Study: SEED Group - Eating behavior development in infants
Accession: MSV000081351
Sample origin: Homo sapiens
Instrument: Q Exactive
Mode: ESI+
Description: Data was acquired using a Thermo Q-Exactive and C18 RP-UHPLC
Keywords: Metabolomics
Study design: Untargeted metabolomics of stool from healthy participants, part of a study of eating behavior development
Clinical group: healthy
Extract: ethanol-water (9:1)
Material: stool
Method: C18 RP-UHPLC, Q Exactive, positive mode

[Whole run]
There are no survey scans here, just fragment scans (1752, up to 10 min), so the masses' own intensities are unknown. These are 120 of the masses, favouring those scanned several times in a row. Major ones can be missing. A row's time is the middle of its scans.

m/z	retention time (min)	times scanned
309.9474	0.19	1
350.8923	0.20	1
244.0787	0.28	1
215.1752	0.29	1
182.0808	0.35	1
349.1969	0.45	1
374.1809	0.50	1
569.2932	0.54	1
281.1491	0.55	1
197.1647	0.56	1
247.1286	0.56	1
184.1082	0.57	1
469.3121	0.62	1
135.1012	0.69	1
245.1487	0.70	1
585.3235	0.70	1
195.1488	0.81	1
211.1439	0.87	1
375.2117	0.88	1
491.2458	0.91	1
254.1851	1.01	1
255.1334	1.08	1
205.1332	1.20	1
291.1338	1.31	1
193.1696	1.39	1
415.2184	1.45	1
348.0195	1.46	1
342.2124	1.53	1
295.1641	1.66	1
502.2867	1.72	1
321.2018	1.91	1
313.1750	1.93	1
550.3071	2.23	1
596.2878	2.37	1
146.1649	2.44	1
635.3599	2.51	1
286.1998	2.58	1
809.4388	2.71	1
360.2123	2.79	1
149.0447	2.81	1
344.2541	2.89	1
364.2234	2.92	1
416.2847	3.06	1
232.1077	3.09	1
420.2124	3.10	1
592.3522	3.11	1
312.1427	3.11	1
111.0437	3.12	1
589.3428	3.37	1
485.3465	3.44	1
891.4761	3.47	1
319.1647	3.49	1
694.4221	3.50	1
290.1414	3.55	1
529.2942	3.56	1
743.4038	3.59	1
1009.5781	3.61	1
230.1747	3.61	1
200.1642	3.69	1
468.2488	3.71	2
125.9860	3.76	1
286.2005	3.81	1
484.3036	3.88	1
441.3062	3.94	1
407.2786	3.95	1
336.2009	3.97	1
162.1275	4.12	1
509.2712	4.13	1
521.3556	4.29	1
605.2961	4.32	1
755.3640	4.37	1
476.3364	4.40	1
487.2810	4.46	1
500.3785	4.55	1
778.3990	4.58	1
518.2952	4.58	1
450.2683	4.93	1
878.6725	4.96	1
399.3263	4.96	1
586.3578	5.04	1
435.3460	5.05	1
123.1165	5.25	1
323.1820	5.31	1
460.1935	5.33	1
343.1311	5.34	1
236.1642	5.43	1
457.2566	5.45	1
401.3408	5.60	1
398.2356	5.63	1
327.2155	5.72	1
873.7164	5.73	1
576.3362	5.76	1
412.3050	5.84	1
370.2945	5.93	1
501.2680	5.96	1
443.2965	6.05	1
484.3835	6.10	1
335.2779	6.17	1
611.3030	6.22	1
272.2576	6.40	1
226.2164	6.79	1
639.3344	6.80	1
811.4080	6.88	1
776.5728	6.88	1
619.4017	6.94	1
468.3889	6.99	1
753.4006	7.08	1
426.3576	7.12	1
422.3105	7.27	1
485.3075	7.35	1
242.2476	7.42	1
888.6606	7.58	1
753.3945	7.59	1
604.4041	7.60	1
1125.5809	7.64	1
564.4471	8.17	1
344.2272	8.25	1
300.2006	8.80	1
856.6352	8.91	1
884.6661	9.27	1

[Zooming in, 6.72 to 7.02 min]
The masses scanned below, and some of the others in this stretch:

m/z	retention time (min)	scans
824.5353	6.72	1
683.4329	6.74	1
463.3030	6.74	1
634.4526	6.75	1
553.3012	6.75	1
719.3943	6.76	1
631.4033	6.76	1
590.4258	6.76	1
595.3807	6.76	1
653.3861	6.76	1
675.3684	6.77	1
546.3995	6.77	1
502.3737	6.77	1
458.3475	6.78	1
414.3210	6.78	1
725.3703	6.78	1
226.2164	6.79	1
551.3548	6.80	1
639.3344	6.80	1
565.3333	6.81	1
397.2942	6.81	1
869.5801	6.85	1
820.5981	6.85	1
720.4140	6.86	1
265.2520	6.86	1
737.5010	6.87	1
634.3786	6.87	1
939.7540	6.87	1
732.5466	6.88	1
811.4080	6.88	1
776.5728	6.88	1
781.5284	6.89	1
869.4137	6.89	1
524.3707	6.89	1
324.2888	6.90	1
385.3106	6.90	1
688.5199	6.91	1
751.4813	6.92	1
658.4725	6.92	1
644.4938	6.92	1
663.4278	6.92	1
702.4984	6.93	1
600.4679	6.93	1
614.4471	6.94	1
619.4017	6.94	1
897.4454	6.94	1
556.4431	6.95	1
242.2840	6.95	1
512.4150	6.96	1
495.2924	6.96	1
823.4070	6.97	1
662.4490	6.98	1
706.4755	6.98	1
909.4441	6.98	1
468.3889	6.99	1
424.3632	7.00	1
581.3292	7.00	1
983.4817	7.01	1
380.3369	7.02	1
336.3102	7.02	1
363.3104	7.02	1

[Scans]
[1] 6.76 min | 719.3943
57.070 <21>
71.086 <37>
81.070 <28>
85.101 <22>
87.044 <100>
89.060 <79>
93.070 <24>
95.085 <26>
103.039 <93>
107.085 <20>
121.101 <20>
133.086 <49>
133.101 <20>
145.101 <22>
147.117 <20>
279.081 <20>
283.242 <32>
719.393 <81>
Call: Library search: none. No formula scored well. Fragments with one fitting formula: 147.117 C11H15+, 145.101 C11H13+, 133.101 C10H13+, 133.086 C6H13O3+, 121.101 C9H13+, 107.085 C8H11+, 103.039 C4H7O3+, 95.085 C7H11+, 93.070 C7H9+, 89.060 C4H9O2+, 87.044 C4H7O2+, 85.101 C6H13+, 81.070 C6H9+, 71.086 C5H11+, 57.070 C4H9+. Possible markers: 133.086 (polyethylene glycol unit), 89.060 (polyethylene glycol unit).

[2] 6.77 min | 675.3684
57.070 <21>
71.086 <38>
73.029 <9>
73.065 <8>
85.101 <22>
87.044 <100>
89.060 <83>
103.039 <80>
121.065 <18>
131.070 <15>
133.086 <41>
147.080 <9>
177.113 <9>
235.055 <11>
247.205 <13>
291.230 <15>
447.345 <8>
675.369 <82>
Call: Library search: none. Ranked ion formulas (unconfirmed): C32H55N2O13+, score 0.17. Fragments with one fitting formula: 133.086 C6H13O3+, 131.070 C6H11O3+, 121.065 C8H9O+, 103.039 C4H7O3+, 89.060 C4H9O2+, 87.044 C4H7O2+, 85.101 C6H13+, 73.065 C4H9O+, 73.029 C3H5O2+, 71.086 C5H11+, 57.070 C4H9+. Possible markers: 133.086 (polyethylene glycol unit), 89.060 (polyethylene glycol unit).

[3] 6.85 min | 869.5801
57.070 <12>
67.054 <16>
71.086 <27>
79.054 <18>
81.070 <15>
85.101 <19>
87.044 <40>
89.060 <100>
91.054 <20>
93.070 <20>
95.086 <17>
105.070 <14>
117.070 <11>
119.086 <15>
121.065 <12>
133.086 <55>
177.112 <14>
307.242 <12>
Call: Likely formula C22H42O8 ([2M+H]+, ion C44H85O16+). This ion alone may not settle the call.
Peaks:
57.070 C4H9+
67.054 C5H7+
71.086 C5H11+
79.054 C6H7+
81.070 C6H9+
85.101 C6H13+
87.044 C4H7O2+
89.060 C4H9O2+
91.054 C7H7+
93.070 C7H9+
95.086 C7H11+
105.070 C8H9+
117.070 C9H9+
119.086 C9H11+
121.065 C8H9O+
133.086 C6H13O3+
177.112 C8H17O4+
307.242 C23H31+

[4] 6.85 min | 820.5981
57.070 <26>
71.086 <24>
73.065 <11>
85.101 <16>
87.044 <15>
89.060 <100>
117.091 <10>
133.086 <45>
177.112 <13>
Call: Likely formula C40H82O15 ([M+NH4]+, ion C40H86NO15+).
Peaks:
57.070 C4H9+
71.086 C5H11+
73.065 C4H9O+
85.101 C6H13+
87.044 C4H7O2+
89.060 C4H9O2+
117.091 C6H13O2+
133.086 C6H13O3+
177.112 C8H17O4+
Ranked candidates for C40H82O15 [M+NH4]+:
CCCCCCCCCCCCOCCOCCOCCOCCOCCOCCOCCOCCOCCOCCOCCOCCOCCOCCO: 0.42
not listed: 0.58

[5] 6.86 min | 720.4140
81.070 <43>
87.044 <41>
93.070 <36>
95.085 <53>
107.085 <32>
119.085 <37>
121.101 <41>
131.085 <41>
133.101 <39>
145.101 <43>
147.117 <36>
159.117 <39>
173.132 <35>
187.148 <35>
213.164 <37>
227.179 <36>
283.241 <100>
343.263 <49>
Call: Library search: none. Ranked ion formulas (unconfirmed): C35H62NO14+, score 0.22. Fragments with one fitting formula: 173.132 C13H17+, 159.117 C12H15+, 147.117 C11H15+, 145.101 C11H13+, 133.101 C10H13+, 131.085 C10H11+, 121.101 C9H13+, 119.085 C9H11+, 107.085 C8H11+, 95.085 C7H11+, 93.070 C7H9+, 87.044 C4H7O2+, 81.070 C6H9+.

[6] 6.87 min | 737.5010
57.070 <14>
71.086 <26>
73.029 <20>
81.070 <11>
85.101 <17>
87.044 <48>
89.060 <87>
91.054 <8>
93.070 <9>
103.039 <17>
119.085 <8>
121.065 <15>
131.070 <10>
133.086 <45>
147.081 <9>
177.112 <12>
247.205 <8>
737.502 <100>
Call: Likely formula C36H74O13 ([M+Na]+, ion C36H74NaO13+). This ion alone may not settle the call.
Peaks:
57.070 C4H9+
71.086 C5H11+
73.029 C3H5O2+
81.070 C6H9+
85.101 C6H13+
87.044 C4H7O2+
89.060 C4H9O2+
91.054 C7H7+
93.070 C7H9+
103.039 C4H7O3+
119.085 C9H11+
121.065 C8H9O+
131.070 C6H11O3+
133.086 C6H13O3+
147.081 C10H11O+
177.112 C8H17O4+
247.205 C17H27O+
737.502 precursor

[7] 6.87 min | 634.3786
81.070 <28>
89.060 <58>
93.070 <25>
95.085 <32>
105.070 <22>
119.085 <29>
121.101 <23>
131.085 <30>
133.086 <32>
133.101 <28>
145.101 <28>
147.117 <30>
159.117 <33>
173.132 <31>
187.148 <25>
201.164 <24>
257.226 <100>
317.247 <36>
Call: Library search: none. Ranked ion formulas (unconfirmed): C31H56NO12+, score 0.59. If C31H56NO12+: fragments: 317.247 C21H33O2+, 257.226 C19H29+, 201.164 C15H21+, 187.148 C14H19+, 173.132 C13H17+, 159.117 C12H15+, 147.117 C11H15+, 145.101 C11H13+, 133.101 C10H13+, 133.086 C6H13O3+, 131.085 C10H11+, 121.101 C9H13+, 119.085 C9H11+, 105.070 C8H9+, 95.085 C7H11+, 93.070 C7H9+, 89.060 C4H9O2+, 81.070 C6H9+.

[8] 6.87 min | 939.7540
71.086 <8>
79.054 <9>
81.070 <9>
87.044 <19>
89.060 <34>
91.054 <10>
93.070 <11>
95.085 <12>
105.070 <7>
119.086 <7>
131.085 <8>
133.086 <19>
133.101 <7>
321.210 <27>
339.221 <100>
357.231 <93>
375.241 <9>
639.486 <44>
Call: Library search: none. No formula scored well. Fragments with one fitting formula: 133.101 C10H13+, 133.086 C6H13O3+, 131.085 C10H11+, 119.086 C9H11+, 105.070 C8H9+, 95.085 C7H11+, 93.070 C7H9+, 91.054 C7H7+, 89.060 C4H9O2+, 87.044 C4H7O2+, 81.070 C6H9+, 79.054 C6H7+, 71.086 C5H11+. Possible markers: 133.086 (polyethylene glycol unit), 89.060 (polyethylene glycol unit).

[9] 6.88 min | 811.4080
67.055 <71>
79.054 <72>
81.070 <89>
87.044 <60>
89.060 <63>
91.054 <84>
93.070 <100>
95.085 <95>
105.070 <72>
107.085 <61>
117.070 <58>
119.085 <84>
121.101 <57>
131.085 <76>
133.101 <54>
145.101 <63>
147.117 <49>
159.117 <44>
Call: Likely formula C39H64O16 ([M+Na]+, ion C39H64NaO16+). This ion alone may not settle the call.
Peaks:
67.055 C5H7+
79.054 C6H7+
81.070 C6H9+
87.044 C4H7O2+
89.060 C4H9O2+
91.054 C7H7+
93.070 C7H9+
95.085 C7H11+
105.070 C8H9+
107.085 C8H11+
117.070 C9H9+
119.085 C9H11+
121.101 C9H13+
131.085 C10H11+
133.101 C10H13+
145.101 C11H13+
147.117 C11H15+
159.117 C12H15+

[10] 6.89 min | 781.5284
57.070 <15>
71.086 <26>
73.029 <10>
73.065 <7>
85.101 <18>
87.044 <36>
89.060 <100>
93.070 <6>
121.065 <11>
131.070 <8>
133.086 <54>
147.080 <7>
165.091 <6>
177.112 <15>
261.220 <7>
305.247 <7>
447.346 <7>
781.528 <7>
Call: Tentative composition C38H78NaO14+. This ion alone may not settle the call.
Peaks:
57.070 C4H9+
71.086 C5H11+
73.029 C3H5O2+
73.065 C4H9O+
85.101 C6H13+
87.044 C4H7O2+
89.060 C4H9O2+
93.070 C7H9+
121.065 C8H9O+
131.070 C6H11O3+
133.086 C6H13O3+
147.080 C10H11O+
165.091 C10H13O2+
177.112 C8H17O4+
261.220 C18H29O+
305.247 C20H33O2+
781.528 precursor

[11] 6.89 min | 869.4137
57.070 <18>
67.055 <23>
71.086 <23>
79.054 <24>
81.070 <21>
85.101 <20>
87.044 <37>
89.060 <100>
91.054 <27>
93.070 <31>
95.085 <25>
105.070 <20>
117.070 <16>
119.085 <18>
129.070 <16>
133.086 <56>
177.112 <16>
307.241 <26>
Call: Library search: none. No formula scored well. Fragments with one fitting formula: 133.086 C6H13O3+, 129.070 C10H9+, 119.085 C9H11+, 117.070 C9H9+, 105.070 C8H9+, 95.085 C7H11+, 93.070 C7H9+, 91.054 C7H7+, 89.060 C4H9O2+, 87.044 C4H7O2+, 85.101 C6H13+, 81.070 C6H9+, 79.054 C6H7+, 71.086 C5H11+, 67.055 C5H7+, 57.070 C4H9+. Possible markers: 133.086 (polyethylene glycol unit), 91.054 (benzyl or tropylium), 89.060 (polyethylene glycol unit).

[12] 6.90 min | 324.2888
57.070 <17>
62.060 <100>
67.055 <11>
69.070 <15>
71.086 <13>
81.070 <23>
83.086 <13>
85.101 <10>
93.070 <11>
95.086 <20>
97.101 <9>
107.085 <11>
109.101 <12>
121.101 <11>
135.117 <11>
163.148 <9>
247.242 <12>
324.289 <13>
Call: Tentatively the lipid NAE 18:2 (C20H37NO2, [M+H]+).
Peaks:
57.070 C4H9+
62.060 C2H8NO+
67.055 C5H7+
69.070 C5H9+
71.086 C5H11+
81.070 C6H9+
83.086 C6H11+
85.101 C6H13+
93.070 C7H9+
95.086 C7H11+
97.101 C7H13+
107.085 C8H11+
109.101 C8H13+
121.101 C9H13+
135.117 C10H15+
163.148 C12H19+
247.242 C18H31+
324.289 precursor

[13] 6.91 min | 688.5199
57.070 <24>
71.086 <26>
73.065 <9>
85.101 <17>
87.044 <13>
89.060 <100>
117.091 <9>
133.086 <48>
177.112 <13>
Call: [M+NH4]+ of C34H70O12; a weak lead is CCCCCCCCCCCCOCCOCCOCCOCCOCCOCCOCCOCCOCCOCCOCCO or something close to it. Class: Organooxygen compounds.
Peaks:
57.070 C4H9+
71.086 C5H11+
73.065 C4H9O+
85.101 C6H13+
87.044 C4H7O2+
89.060 C4H9O2+
117.091 C6H13O2+
133.086 C6H13O3+
177.112 C8H17O4+

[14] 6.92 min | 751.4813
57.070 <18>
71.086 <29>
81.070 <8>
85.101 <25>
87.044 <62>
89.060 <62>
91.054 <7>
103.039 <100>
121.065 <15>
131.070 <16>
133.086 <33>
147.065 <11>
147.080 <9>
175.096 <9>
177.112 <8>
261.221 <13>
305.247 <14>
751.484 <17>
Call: Likely formula C36H72O14 ([M+Na]+, ion C36H72NaO14+). This ion alone may not settle the call.
Peaks:
57.070 C4H9+
71.086 C5H11+
81.070 C6H9+
85.101 C6H13+
87.044 C4H7O2+
89.060 C4H9O2+
91.054 C7H7+
103.039 C4H7O3+
121.065 C8H9O+
131.070 C6H11O3+
133.086 C6H13O3+
147.065 C6H11O4+
147.080 C10H11O+
175.096 C8H15O4+
177.112 C8H17O4+
261.221 C18H29O+
305.247 C20H33O2+
751.484 precursor

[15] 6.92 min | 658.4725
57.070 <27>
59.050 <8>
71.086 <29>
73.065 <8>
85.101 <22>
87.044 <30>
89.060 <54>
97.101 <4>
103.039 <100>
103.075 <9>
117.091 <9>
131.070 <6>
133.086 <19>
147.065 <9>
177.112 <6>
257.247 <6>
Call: [M+NH4]+ of C32H64O12; a weak lead is CCCCCCCCCCCCOCCOCCOCCOCCOCCOCCOCCOCCOCCOCC(=O)O or something close to it. Class: Carboxylic acids and derivatives.
Peaks:
57.070 C4H9+
59.050 C3H7O+
71.086 C5H11+
73.065 C4H9O+
85.101 C6H13+
87.044 C4H7O2+
89.060 C4H9O2+
97.101 C7H13+
103.039 C4H7O3+
103.075 C5H11O2+
117.091 C6H13O2+
131.070 C6H11O3+
133.086 C6H13O3+
147.065 C6H11O4+
177.112 C8H17O4+
257.247 C16H33O2+

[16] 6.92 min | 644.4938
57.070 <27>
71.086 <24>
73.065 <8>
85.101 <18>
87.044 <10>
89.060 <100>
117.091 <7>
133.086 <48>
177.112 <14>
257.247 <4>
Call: [M+NH4]+ of C32H66O11; a weak lead is CCCCCCCCCCCCOCCOCCOCCOCCOCCOCCOCCOCCOCCOCCO or something close to it. Class: Organooxygen compounds.
Peaks:
57.070 C4H9+
71.086 C5H11+
73.065 C4H9O+
85.101 C6H13+
87.044 C4H7O2+
89.060 C4H9O2+
117.091 C6H13O2+
133.086 C6H13O3+
177.112 C8H17O4+
257.247 C16H33O2+

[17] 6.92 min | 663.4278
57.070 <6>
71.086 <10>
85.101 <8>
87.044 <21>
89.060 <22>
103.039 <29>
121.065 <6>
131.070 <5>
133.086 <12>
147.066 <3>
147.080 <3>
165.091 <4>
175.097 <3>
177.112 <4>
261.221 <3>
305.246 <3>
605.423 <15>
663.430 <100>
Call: Comes out with scan 15, and the two masses fit one molecule, C32H64O12, as [M+NH4]+ there and [M+Na]+ here. The ion is then C32H64NaO12+.
Peaks:
57.070 C4H9+
71.086 C5H11+
85.101 C6H13+
87.044 C4H7O2+
89.060 C4H9O2+
103.039 C4H7O3+
121.065 C8H9O+
131.070 C6H11O3+
133.086 C6H13O3+
147.066 C6H11O4+
147.080 C10H11O+
165.091 C10H13O2+
175.097 C8H15O4+
177.112 C8H17O4+
261.221 C18H29O+
305.246 C20H33O2+
663.430 precursor

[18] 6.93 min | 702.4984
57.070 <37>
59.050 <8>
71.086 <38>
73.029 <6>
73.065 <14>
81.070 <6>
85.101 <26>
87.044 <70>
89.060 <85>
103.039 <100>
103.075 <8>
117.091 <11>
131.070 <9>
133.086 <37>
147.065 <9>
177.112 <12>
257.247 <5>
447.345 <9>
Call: [M+NH4]+ of C34H68O13; a weak lead is CCCCCCCCCCCCOCCOCCOCCOCCOCCOCCOCCOCCOCCOCCOCC(=O)O or something close to it.
Peaks:
57.070 C4H9+
59.050 C3H7O+
71.086 C5H11+
73.029 C3H5O2+
73.065 C4H9O+
81.070 C6H9+
85.101 C6H13+
87.044 C4H7O2+
89.060 C4H9O2+
103.039 C4H7O3+
103.075 C5H11O2+
117.091 C6H13O2+
131.070 C6H11O3+
133.086 C6H13O3+
147.065 C6H11O4+
177.112 C8H17O4+
257.247 C16H33O2+

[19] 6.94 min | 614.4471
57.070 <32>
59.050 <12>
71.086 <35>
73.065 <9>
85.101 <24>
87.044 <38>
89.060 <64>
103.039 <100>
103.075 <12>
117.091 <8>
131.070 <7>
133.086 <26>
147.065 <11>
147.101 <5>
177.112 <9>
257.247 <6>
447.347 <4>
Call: Likely CCCCCCCCCCCCOCCOCCOCCOCCOCCOCCOCCOCCOCC(=O)O or a close isomer (C30H60O11, [M+NH4]+). Class: Carboxylic acids and derivatives.
Peaks:
57.070 C4H9+
59.050 C3H7O+
71.086 C5H11+
73.065 C4H9O+
85.101 C6H13+
87.044 C4H7O2+
89.060 C4H9O2+
103.039 C4H7O3+
103.075 C5H11O2+
117.091 C6H13O2+
131.070 C6H11O3+
133.086 C6H13O3+
147.065 C6H11O4+
147.101 C7H15O3+
177.112 C8H17O4+
257.247 C16H33O2+

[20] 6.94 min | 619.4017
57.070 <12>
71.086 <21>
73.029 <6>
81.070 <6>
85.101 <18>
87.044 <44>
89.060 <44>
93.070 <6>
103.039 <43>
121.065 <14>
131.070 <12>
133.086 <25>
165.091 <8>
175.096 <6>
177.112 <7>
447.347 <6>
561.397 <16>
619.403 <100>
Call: Appears at about the same time as scan 19, and together they fit one molecule, C30H60O11, as [M+NH4]+ there and [M+Na]+ here. [M+Na]+ of C30H60O11; a weak lead is CCCCCCCCCCCCOCCOCCOCCOCCOCCOCCOCCOCCOCC(=O)O or something close to it. This ion alone may not settle the call.
Peaks:
57.070 C4H9+
71.086 C5H11+
73.029 C3H5O2+
81.070 C6H9+
85.101 C6H13+
87.044 C4H7O2+
89.060 C4H9O2+
93.070 C7H9+
103.039 C4H7O3+
121.065 C8H9O+
131.070 C6H11O3+
133.086 C6H13O3+
165.091 C10H13O2+
175.096 C8H15O4+
177.112 C8H17O4+
447.347 C28H47O4+
561.397 C28H58NaO9+
619.403 precursor

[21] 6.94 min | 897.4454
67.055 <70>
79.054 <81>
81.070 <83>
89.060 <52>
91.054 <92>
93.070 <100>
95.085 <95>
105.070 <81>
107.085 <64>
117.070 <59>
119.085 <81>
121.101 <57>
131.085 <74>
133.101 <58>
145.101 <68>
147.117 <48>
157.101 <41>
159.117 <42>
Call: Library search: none. No formula scored well. Fragments with one fitting formula: 159.117 C12H15+, 157.101 C12H13+, 147.117 C11H15+, 145.101 C11H13+, 133.101 C10H13+, 131.085 C10H11+, 121.101 C9H13+, 119.085 C9H11+, 117.070 C9H9+, 107.085 C8H11+, 105.070 C8H9+, 95.085 C7H11+, 93.070 C7H9+, 91.054 C7H7+, 89.060 C4H9O2+, 81.070 C6H9+, 79.054 C6H7+, 67.055 C5H7+. Possible markers: 91.054 (benzyl or tropylium), 89.060 (polyethylene glycol unit).

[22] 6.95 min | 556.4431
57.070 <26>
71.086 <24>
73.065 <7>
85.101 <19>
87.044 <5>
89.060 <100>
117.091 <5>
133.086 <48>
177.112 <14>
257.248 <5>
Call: Likely Octaethylene glycol monododecyl ether, CCCCCCCCCCCCOCCOCCOCCOCCOCCOCCOCCOCCO or a close isomer (C28H58O9, [M+NH4]+). Class: Organooxygen compounds.
Peaks:
57.070 C4H9+
71.086 C5H11+
73.065 C4H9O+
85.101 C6H13+
87.044 C4H7O2+
89.060 C4H9O2+
117.091 C6H13O2+
133.086 C6H13O3+
177.112 C8H17O4+
257.248 C16H33O2+

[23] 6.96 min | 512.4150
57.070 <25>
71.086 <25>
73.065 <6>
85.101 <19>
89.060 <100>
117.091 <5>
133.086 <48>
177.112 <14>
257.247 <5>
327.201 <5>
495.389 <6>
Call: [M+NH4]+ of C26H54O8; a weak lead is Dodecylheptaglycol, CCCCCCCCCCCCOCCOCCOCCOCCOCCOCCOCCO or something close to it. Class: Organooxygen compounds.
Peaks:
57.070 C4H9+
71.086 C5H11+
73.065 C4H9O+
85.101 C6H13+
89.060 C4H9O2+
117.091 C6H13O2+
133.086 C6H13O3+
177.112 C8H17O4+
257.247 C16H33O2+
327.201 C14H31O8+
495.389 C26H55O8+

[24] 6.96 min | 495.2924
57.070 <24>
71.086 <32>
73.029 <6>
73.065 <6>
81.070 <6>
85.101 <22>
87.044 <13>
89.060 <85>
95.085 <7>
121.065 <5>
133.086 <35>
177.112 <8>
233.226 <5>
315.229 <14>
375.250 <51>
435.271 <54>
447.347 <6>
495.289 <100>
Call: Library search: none. Ranked ion formulas (unconfirmed): C25H44NaO8+, score 0.17. Mass differences fit C2H4O2 to 435.271, C6H12O6 to 315.229. Fragments with one fitting formula: 133.086 C6H13O3+, 121.065 C8H9O+, 95.085 C7H11+, 89.060 C4H9O2+, 87.044 C4H7O2+, 85.101 C6H13+, 81.070 C6H9+, 73.065 C4H9O+, 73.029 C3H5O2+, 71.086 C5H11+, 57.070 C4H9+. Possible markers: 133.086 (polyethylene glycol unit), 89.060 (polyethylene glycol unit).

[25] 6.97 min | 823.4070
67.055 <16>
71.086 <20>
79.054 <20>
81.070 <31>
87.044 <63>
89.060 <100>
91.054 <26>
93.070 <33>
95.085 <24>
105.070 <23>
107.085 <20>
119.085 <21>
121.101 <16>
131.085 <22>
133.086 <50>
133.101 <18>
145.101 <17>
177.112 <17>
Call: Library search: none. No formula scored well. Fragments with one fitting formula: 145.101 C11H13+, 133.101 C10H13+, 133.086 C6H13O3+, 131.085 C10H11+, 121.101 C9H13+, 119.085 C9H11+, 107.085 C8H11+, 105.070 C8H9+, 95.085 C7H11+, 93.070 C7H9+, 91.054 C7H7+, 89.060 C4H9O2+, 87.044 C4H7O2+, 81.070 C6H9+, 79.054 C6H7+, 71.086 C5H11+, 67.055 C5H7+. Possible markers: 133.086 (polyethylene glycol unit), 91.054 (benzyl or tropylium), 89.060 (polyethylene glycol unit).

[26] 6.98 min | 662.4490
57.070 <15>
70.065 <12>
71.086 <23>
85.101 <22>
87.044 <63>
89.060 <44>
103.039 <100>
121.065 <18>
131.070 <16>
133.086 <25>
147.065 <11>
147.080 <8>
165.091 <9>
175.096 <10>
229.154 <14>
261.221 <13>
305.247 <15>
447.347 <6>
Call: Tentative composition C34H64NO11+. A better scan would help confirm this.
Peaks:
57.070 C4H9+
71.086 C5H11+
85.101 C6H13+
87.044 C4H7O2+
89.060 C4H9O2+
103.039 C4H7O3+
121.065 C8H9O+
131.070 C6H11O3+
133.086 C6H13O3+
147.065 C6H11O4+
147.080 C10H11O+
165.091 C10H13O2+
175.096 C8H15O4+
261.221 C18H29O+
305.247 C20H33O2+
Ranked candidates for C34H60O11 [M+NH4]+:
CCCCCCCCCc1ccc(OCCOCCOCCOCCOCCOCCOCCOCCOCCC(=O)O)cc1: 0.19
CCCCCCCCCc1ccc(OCCOCCOCCOCCOCCOCCOCCOCCOCC(=O)OC)cc1: 0.04
not listed: 0.77

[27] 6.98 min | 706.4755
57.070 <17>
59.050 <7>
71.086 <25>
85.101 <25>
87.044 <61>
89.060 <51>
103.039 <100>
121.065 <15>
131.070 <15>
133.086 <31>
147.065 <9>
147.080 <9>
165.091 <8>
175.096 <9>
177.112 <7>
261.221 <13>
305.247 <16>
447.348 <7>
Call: Tentative composition C36H68NO12+. A better scan would help confirm this.
Peaks:
57.070 C4H9+
59.050 C3H7O+
71.086 C5H11+
85.101 C6H13+
87.044 C4H7O2+
89.060 C4H9O2+
103.039 C4H7O3+
121.065 C8H9O+
131.070 C6H11O3+
133.086 C6H13O3+
147.065 C6H11O4+
147.080 C10H11O+
165.091 C10H13O2+
175.096 C8H15O4+
177.112 C8H17O4+
261.221 C18H29O+
305.247 C20H33O2+
Ranked candidates for C36H64O12 [M+NH4]+:
CCCCCCCCCc1ccc(OCCOCCOCCOCCOCCOCCOCCOCCOCCOCCOC=O)cc1 (in silico): 0.09
CCCCCCCCCc1ccc(OCCOCCOCCOCCOCCOCCOCCOCCOCCOCC(=O)OC)cc1: 0.05
CCCCCCCCCc1ccc(OCCOCCOCCOCCOCCOCCOCCOCCOCCOCCC(=O)O)cc1: 0.05
not listed: 0.81

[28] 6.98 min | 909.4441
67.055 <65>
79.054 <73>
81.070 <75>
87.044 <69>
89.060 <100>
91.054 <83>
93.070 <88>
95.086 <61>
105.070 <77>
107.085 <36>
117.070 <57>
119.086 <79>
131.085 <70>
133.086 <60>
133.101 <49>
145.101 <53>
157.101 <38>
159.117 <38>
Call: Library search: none. No formula scored well. Fragments with one fitting formula: 159.117 C12H15+, 157.101 C12H13+, 145.101 C11H13+, 133.101 C10H13+, 133.086 C6H13O3+, 131.085 C10H11+, 119.086 C9H11+, 117.070 C9H9+, 107.085 C8H11+, 105.070 C8H9+, 95.086 C7H11+, 93.070 C7H9+, 91.054 C7H7+, 89.060 C4H9O2+, 87.044 C4H7O2+, 81.070 C6H9+, 79.054 C6H7+, 67.055 C5H7+. Possible markers: 133.086 (polyethylene glycol unit), 91.054 (benzyl or tropylium), 89.060 (polyethylene glycol unit).

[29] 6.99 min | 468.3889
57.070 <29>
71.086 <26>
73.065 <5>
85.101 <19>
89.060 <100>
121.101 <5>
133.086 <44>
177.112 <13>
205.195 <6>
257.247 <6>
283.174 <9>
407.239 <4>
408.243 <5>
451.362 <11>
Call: [M+NH4]+ of C24H50O7; a weak lead is Hexaethylene glycol monododecyl ether, CCCCCCCCCCCCOCCOCCOCCOCCOCCOCCO or something close to it. Class: Organooxygen compounds.
Peaks:
57.070 C4H9+
71.086 C5H11+
73.065 C4H9O+
85.101 C6H13+
121.101 C9H13+
205.195 C15H25+
257.247 C16H33O2+
283.174 C12H27O7+
451.362 C24H51O7+

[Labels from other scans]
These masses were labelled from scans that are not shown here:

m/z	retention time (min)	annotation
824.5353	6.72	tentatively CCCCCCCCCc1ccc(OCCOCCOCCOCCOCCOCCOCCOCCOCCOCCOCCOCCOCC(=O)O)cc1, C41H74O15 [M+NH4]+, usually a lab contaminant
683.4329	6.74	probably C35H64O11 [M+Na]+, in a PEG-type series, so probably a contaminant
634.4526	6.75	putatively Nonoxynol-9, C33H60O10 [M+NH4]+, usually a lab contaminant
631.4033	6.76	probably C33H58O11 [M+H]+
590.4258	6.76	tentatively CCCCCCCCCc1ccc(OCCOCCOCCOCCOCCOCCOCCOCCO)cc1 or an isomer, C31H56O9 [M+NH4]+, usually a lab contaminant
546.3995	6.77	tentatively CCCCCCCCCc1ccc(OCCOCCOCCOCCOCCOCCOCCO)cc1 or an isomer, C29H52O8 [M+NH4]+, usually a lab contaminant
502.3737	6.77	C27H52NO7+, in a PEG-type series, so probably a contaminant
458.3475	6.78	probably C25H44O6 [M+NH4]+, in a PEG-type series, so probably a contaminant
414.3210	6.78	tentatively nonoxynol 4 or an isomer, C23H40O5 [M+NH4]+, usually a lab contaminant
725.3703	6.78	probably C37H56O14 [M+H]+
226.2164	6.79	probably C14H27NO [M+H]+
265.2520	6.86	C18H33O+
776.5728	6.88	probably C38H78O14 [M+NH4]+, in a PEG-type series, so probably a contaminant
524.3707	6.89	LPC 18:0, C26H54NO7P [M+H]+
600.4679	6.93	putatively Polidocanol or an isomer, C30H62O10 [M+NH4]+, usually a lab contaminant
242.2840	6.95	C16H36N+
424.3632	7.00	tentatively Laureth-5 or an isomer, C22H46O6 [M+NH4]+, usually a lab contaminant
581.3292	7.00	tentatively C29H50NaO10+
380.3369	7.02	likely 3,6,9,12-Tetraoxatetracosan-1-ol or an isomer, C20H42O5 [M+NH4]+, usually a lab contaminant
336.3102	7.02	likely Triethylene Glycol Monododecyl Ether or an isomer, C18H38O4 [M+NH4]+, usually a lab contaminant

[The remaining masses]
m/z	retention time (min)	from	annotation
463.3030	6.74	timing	probably [M+Na]+ of the molecule that gives 458.3475 (C25H44O6), in a PEG-type series, so probably a contaminant
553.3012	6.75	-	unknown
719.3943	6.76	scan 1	unknown
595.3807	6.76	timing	probably [M+Na]+ of the molecule that gives 590.4258 (tentatively CCCCCCCCCc1ccc(OCCOCCOCCOCCOCCOCCOCCOCCO)cc1 or an isomer), usually a lab contaminant
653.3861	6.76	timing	probably [M+Na]+ of the molecule that gives 631.4033 (C33H58O11)
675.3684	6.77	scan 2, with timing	probably [M+2Na-H]+ of the molecule that gives 631.4033 (C33H58O11)
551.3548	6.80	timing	probably [M+Na]+ of the molecule that gives 546.3995 (tentatively CCCCCCCCCc1ccc(OCCOCCOCCOCCOCCOCCOCCO)cc1 or an isomer), usually a lab contaminant
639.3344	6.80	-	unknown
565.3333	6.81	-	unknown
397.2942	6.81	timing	probably [M+H]+ of the molecule that gives 414.3210 (tentatively nonoxynol 4 or an isomer), usually a lab contaminant
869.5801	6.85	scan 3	probably C22H42O8 [2M+H]+
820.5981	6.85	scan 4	probably C40H82O15 [M+NH4]+
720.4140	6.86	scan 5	unknown
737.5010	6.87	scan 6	probably C36H74O13 [M+Na]+
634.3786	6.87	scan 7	unknown
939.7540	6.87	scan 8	unknown
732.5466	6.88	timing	probably [M+NH4]+ of the molecule that gives 737.5010 (C36H74O13)
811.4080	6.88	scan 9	probably C39H64O16 [M+Na]+
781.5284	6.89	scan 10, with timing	probably [M+Na]+ of the molecule that gives 776.5728 (C38H78O14), in a PEG-type series, so probably a contaminant
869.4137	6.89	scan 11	unknown
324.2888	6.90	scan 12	tentatively NAE 18:2, C20H37NO2 [M+H]+
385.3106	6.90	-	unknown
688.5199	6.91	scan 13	tentatively CCCCCCCCCCCCOCCOCCOCCOCCOCCOCCOCCOCCOCCOCCOCCO or an isomer, C34H70O12 [M+NH4]+, usually a lab contaminant
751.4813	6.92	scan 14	probably C36H72O14 [M+Na]+
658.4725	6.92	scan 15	tentatively CCCCCCCCCCCCOCCOCCOCCOCCOCCOCCOCCOCCOCCOCC(=O)O or an isomer, C32H64O12 [M+NH4]+, usually a lab contaminant
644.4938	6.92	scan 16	tentatively CCCCCCCCCCCCOCCOCCOCCOCCOCCOCCOCCOCCOCCOCCO or an isomer, C32H66O11 [M+NH4]+, usually a lab contaminant
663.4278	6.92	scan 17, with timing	probably [M+Na]+ of the molecule that gives 658.4725 (C32H64O12), usually a lab contaminant
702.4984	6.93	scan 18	tentatively CCCCCCCCCCCCOCCOCCOCCOCCOCCOCCOCCOCCOCCOCCOCC(=O)O or an isomer, C34H68O13 [M+NH4]+, usually a lab contaminant
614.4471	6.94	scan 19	likely CCCCCCCCCCCCOCCOCCOCCOCCOCCOCCOCCOCCOCC(=O)O or an isomer, C30H60O11 [M+NH4]+, usually a lab contaminant
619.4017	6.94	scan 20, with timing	probably [M+Na]+ of the molecule that gives 614.4471 (likely CCCCCCCCCCCCOCCOCCOCCOCCOCCOCCOCCOCCOCC(=O)O or an isomer), usually a lab contaminant
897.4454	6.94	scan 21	unknown
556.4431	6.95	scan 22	likely Octaethylene glycol monododecyl ether or an isomer, C28H58O9 [M+NH4]+, usually a lab contaminant
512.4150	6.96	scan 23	tentatively Dodecylheptaglycol or an isomer, C26H54O8 [M+NH4]+, usually a lab contaminant
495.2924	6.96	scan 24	unknown
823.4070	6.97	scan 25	unknown
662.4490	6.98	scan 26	tentatively C34H64NO11+
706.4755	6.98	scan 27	tentatively C36H68NO12+
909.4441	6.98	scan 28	unknown
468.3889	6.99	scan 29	tentatively Hexaethylene glycol monododecyl ether or an isomer, C24H50O7 [M+NH4]+, usually a lab contaminant
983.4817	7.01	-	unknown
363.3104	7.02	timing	probably [M+H]+ of the molecule that gives 380.3369 (likely 3,6,9,12-Tetraoxatetracosan-1-ol or an isomer), usually a lab contaminant

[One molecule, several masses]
- At 6.76 min, 3 masses probably come from one molecule, C33H58O11: 631.4033 [M+H]+, 653.3861 [M+Na]+ and 675.3684 [M+2Na-H]+.
- At 6.76 min, 2 masses probably come from one molecule, tentatively CCCCCCCCCc1ccc(OCCOCCOCCOCCOCCOCCOCCOCCO)cc1 or an isomer (C31H56O9), usually a lab contaminant: 590.4258 [M+NH4]+ and 595.3807 [M+Na]+.
- At 6.77 min, 2 masses probably come from one molecule, tentatively CCCCCCCCCc1ccc(OCCOCCOCCOCCOCCOCCOCCO)cc1 or an isomer (C29H52O8), usually a lab contaminant: 546.3995 [M+NH4]+ and 551.3548 [M+Na]+.
- At 6.78 min, 2 masses probably come from one molecule, C25H44O6, in a PEG-type series, so probably a contaminant: 458.3475 [M+NH4]+ and 463.3030 [M+Na]+.
- At 6.78 min, 2 masses probably come from one molecule, tentatively nonoxynol 4 or an isomer (C23H40O5), usually a lab contaminant: 414.3210 [M+NH4]+ and 397.2942 [M+H]+.
- At 6.87 min, 2 masses probably come from one molecule, C36H74O13: 737.5010 [M+Na]+ and 732.5466 [M+NH4]+.
- At 6.88 min, 2 masses probably come from one molecule, C38H78O14, in a PEG-type series, so probably a contaminant: 776.5728 [M+NH4]+ and 781.5284 [M+Na]+.
- At 6.92 min, 2 masses probably come from one molecule, tentatively CCCCCCCCCCCCOCCOCCOCCOCCOCCOCCOCCOCCOCCOCC(=O)O or an isomer (C32H64O12), usually a lab contaminant: 658.4725 [M+NH4]+ and 663.4278 [M+Na]+.
- At 6.94 min, 2 masses probably come from one molecule, likely CCCCCCCCCCCCOCCOCCOCCOCCOCCOCCOCCOCCOCC(=O)O or an isomer (C30H60O11), usually a lab contaminant: 614.4471 [M+NH4]+ and 619.4017 [M+Na]+.
- At 7.02 min, 2 masses probably come from one molecule, likely 3,6,9,12-Tetraoxatetracosan-1-ol or an isomer (C20H42O5), usually a lab contaminant: 380.3369 [M+NH4]+ and 363.3104 [M+H]+.